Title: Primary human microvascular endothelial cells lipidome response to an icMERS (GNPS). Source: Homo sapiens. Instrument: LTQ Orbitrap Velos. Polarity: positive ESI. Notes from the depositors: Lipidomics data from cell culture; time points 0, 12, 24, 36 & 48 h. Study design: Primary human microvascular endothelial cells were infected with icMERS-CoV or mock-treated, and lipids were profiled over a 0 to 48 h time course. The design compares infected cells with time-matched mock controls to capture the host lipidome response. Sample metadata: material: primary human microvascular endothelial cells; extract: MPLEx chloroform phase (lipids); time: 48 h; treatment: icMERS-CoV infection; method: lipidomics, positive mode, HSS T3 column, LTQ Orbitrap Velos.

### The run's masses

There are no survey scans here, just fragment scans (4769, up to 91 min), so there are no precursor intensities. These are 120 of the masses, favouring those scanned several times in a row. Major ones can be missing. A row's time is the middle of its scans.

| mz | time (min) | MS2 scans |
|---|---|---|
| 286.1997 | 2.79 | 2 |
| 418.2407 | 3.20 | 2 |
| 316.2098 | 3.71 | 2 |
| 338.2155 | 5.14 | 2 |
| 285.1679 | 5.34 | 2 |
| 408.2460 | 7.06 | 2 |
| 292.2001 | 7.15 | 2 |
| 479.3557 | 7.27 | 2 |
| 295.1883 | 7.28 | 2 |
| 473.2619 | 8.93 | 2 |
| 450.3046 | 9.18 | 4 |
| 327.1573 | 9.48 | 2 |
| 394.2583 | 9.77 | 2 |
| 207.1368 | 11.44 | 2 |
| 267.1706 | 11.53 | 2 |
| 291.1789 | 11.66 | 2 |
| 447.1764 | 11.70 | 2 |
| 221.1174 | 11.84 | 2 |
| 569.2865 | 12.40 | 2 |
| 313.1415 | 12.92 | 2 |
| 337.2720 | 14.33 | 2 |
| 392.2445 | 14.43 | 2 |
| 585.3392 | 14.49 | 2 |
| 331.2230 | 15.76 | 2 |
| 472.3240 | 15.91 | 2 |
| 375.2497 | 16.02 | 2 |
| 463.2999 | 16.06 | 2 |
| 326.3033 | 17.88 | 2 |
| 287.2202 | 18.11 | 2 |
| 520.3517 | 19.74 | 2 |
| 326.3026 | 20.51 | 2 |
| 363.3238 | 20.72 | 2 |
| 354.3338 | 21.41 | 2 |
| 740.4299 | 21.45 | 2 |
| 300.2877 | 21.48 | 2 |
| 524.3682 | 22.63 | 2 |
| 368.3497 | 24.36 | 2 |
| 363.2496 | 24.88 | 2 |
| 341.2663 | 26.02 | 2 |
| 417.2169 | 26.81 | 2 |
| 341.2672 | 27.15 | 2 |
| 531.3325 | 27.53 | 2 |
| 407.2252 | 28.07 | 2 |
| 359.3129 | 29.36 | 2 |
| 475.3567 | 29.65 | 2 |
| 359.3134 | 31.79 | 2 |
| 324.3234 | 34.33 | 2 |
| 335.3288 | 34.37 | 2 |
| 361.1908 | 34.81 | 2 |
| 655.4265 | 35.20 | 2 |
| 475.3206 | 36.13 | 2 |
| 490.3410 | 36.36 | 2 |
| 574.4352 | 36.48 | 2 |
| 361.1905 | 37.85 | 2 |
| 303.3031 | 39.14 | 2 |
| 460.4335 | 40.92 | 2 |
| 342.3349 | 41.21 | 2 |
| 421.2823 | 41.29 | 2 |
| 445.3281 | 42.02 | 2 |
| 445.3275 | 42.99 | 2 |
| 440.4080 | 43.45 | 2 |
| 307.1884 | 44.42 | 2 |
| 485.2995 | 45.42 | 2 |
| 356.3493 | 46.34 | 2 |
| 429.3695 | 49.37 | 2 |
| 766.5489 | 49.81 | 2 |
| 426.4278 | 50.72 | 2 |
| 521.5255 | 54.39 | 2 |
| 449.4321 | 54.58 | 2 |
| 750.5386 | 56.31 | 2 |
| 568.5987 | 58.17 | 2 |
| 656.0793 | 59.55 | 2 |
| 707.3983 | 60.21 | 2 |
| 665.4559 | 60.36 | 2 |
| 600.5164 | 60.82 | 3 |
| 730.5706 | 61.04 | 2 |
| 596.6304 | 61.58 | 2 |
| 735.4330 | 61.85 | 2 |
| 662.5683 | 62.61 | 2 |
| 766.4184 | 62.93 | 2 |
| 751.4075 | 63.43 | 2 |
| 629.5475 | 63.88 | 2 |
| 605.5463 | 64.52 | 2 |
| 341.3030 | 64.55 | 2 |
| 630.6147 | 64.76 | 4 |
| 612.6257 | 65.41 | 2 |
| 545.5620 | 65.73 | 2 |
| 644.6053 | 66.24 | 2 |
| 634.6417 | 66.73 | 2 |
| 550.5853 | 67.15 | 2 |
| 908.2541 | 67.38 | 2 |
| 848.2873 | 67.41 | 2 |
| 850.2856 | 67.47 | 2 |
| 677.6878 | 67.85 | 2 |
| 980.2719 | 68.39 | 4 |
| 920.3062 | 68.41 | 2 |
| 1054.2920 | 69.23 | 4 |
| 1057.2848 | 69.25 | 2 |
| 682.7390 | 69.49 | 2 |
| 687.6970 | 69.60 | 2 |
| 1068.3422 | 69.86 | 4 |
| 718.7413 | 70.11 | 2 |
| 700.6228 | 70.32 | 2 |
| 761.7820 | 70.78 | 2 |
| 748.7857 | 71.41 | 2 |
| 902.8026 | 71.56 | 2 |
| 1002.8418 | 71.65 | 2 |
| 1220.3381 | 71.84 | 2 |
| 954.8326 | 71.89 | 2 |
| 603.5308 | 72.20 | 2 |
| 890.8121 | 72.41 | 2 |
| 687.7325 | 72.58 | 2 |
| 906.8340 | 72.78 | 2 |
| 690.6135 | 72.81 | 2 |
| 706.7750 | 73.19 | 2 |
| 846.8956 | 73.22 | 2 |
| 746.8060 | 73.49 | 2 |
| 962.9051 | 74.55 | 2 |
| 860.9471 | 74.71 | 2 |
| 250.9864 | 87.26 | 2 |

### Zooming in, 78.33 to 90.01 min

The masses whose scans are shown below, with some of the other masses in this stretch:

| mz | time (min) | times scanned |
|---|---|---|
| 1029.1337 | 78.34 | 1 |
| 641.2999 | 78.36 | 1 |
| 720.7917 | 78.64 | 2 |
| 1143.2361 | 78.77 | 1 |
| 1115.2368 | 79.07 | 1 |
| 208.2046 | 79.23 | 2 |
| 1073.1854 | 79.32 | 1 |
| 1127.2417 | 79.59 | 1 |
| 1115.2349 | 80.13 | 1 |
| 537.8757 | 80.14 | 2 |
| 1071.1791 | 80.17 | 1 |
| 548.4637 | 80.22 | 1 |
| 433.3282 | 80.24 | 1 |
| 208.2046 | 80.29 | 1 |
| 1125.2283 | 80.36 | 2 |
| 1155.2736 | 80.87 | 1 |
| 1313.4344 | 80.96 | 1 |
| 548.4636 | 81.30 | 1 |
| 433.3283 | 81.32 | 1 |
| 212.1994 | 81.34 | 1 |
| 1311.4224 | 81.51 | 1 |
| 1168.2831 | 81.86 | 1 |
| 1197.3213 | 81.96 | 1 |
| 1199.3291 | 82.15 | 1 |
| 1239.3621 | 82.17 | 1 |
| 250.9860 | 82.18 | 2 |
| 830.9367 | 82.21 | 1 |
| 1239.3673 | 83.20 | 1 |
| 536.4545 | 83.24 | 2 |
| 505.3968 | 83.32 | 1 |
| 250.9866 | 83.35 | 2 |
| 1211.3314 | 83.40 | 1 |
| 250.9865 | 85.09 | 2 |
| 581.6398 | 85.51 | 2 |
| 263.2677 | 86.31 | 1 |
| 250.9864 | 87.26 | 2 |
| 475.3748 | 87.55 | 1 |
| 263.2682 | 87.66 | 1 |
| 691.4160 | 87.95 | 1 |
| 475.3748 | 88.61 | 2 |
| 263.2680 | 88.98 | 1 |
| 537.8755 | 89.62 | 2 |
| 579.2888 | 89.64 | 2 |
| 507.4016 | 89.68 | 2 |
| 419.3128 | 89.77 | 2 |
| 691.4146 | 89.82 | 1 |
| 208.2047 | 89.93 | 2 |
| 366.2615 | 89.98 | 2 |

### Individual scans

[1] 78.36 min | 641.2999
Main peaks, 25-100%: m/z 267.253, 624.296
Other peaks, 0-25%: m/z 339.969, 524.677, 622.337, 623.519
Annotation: Tentative formulas, best first: C32H46N2NaO10+ 0.08. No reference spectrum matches.

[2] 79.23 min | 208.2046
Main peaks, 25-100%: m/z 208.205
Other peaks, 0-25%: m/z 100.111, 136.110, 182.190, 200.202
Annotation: Composition C14H26N+; not identified further. Estimated probability 0.99.
Fragment ions: 100.111: C6H14N+ loss of C8H12 | 182.190: C12H24N+ loss of C2H2 | 208.205: precursor

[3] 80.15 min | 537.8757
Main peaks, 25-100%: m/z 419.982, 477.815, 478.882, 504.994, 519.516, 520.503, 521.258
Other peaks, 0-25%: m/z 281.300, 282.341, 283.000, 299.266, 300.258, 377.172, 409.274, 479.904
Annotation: Likely inorganic or metal-containing ion. A better scan would help confirm this. Estimated probability 0.78.

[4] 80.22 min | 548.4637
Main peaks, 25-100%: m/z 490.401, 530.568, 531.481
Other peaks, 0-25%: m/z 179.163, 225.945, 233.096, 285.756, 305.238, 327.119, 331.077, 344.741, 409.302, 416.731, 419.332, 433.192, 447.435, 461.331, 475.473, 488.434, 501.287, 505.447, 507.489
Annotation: Tentative composition C34H62NO4+. A better scan would help confirm this.

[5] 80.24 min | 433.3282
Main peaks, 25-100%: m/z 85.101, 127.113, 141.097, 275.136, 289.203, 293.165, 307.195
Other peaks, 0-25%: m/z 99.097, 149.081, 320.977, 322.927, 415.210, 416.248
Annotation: Tentative composition C27H45O4+. Much of the strong signal is not assigned to this ion.

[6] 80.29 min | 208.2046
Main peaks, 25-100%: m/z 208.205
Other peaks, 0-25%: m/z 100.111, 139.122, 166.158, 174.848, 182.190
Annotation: Composition C14H26N+; not identified further. Estimated probability 0.99.
Fragment ions: 100.111: C6H14N+ loss of C8H12 | 166.158: C11H20N+ loss of C3H6 | 182.190: C12H24N+ loss of C2H2 | 208.205: precursor

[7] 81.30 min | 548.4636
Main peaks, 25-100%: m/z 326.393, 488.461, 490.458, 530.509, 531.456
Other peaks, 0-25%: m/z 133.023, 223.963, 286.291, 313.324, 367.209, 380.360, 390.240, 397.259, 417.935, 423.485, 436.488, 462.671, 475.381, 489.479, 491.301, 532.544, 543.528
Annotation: Tentative composition C34H62NO4+. A better scan would help confirm this.

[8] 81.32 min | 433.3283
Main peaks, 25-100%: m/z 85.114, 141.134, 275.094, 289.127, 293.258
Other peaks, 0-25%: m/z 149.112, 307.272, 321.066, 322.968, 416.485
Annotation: Composition C27H45O4+; not identified further. A better scan would help confirm this. Much of the strong signal is not assigned to this ion.

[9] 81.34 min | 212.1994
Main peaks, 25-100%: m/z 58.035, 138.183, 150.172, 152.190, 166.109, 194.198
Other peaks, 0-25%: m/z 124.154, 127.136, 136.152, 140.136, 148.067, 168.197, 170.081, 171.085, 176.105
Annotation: Tentative composition C13H26NO+. Much of the strong signal is not assigned to this ion.

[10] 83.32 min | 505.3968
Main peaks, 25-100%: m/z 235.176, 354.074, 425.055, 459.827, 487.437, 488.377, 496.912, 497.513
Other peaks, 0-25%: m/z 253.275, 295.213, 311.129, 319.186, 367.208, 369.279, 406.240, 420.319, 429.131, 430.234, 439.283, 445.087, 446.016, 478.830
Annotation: Tentative composition C30H53N2O4+.

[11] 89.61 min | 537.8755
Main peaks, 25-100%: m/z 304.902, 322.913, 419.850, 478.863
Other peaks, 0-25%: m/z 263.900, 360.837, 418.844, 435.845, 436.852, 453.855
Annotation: Likely inorganic or metal-containing ion. Estimated probability 0.80.

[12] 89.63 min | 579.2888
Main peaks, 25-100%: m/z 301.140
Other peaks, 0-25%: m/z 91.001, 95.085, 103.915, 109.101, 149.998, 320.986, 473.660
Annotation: Tentative composition C32H44NaO8+. Estimated probability 0.59.
Fragment ions: 95.085: C7H11+ | 109.101: C8H13+ | 301.140: C16H22NaO4+

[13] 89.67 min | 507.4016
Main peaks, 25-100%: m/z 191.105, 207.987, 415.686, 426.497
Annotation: Tentative composition C31H55O5+.

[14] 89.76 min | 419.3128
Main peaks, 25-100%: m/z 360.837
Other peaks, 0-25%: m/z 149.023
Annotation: Tentative composition C26H43O4+. A better scan would help confirm this. Much of the strong signal is not assigned to this ion.

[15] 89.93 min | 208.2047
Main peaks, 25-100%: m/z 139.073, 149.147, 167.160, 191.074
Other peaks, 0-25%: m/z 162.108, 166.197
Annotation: Tentative composition C14H26N+. Much of the strong signal is not assigned to this ion.

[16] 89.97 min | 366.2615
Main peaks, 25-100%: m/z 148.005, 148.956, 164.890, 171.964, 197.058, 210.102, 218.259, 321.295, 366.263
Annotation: Tentative composition C21H36NO4+. A better scan would help confirm this. Much of the strong signal is not assigned to this ion.

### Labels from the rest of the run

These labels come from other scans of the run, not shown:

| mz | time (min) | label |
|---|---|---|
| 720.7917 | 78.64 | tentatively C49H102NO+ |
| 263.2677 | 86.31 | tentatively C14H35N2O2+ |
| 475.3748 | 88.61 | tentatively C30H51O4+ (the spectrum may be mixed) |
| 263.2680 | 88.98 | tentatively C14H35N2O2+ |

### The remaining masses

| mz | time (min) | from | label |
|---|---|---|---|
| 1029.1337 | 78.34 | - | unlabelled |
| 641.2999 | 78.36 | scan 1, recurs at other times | unlabelled (perhaps background, or a peak's tail) |
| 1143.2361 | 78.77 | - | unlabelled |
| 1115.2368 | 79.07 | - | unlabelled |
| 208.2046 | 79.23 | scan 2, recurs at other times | C14H26N+ (perhaps background, or a peak's tail) |
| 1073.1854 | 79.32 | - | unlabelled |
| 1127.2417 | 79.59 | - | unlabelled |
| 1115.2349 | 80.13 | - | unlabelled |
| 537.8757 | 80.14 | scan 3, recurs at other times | probably an inorganic or metal-containing ion (perhaps background, or a peak's tail) |
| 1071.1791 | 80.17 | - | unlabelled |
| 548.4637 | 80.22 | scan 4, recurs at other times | tentatively C34H62NO4+ (perhaps background, or a peak's tail) |
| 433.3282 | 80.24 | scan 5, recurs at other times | tentatively C27H45O4+ (the spectrum may be mixed) (perhaps background, or a peak's tail) |
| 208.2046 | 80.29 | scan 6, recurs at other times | C14H26N+ (perhaps background, or a peak's tail) |
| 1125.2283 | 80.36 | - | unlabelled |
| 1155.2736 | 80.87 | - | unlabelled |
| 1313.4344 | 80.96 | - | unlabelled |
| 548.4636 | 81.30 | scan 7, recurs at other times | tentatively C34H62NO4+ (perhaps background, or a peak's tail) |
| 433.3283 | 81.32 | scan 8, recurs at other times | probably C27H45O4+ (the spectrum may be mixed) (perhaps background, or a peak's tail) |
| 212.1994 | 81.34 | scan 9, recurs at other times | tentatively C13H26NO+ (the spectrum may be mixed) (perhaps background, or a peak's tail) |
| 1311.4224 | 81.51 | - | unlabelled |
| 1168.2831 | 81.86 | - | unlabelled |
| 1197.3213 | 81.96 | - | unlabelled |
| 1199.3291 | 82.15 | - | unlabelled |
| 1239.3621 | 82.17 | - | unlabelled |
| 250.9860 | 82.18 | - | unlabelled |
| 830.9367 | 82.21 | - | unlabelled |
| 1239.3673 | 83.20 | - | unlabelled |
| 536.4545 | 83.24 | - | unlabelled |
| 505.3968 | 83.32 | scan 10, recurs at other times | tentatively C30H53N2O4+ (perhaps background, or a peak's tail) |
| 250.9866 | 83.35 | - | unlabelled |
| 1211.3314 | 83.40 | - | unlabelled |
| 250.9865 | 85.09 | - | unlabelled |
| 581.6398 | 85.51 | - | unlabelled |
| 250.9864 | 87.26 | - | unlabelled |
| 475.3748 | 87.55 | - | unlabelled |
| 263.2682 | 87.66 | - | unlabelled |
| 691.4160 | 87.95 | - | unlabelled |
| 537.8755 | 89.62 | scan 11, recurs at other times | probably an inorganic or metal-containing ion (perhaps background, or a peak's tail) |
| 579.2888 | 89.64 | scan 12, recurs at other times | tentatively C32H44NaO8+ (perhaps background, or a peak's tail) |
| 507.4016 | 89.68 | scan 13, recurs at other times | tentatively C31H55O5+ (perhaps background, or a peak's tail) |
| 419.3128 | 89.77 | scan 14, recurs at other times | tentatively C26H43O4+ (the spectrum may be mixed) (perhaps background, or a peak's tail) |
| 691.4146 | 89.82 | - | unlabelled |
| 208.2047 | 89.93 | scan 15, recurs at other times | tentatively C14H26N+ (the spectrum may be mixed) (perhaps background, or a peak's tail) |
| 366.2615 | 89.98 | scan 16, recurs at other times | tentatively C21H36NO4+ (the spectrum may be mixed) (perhaps background, or a peak's tail) |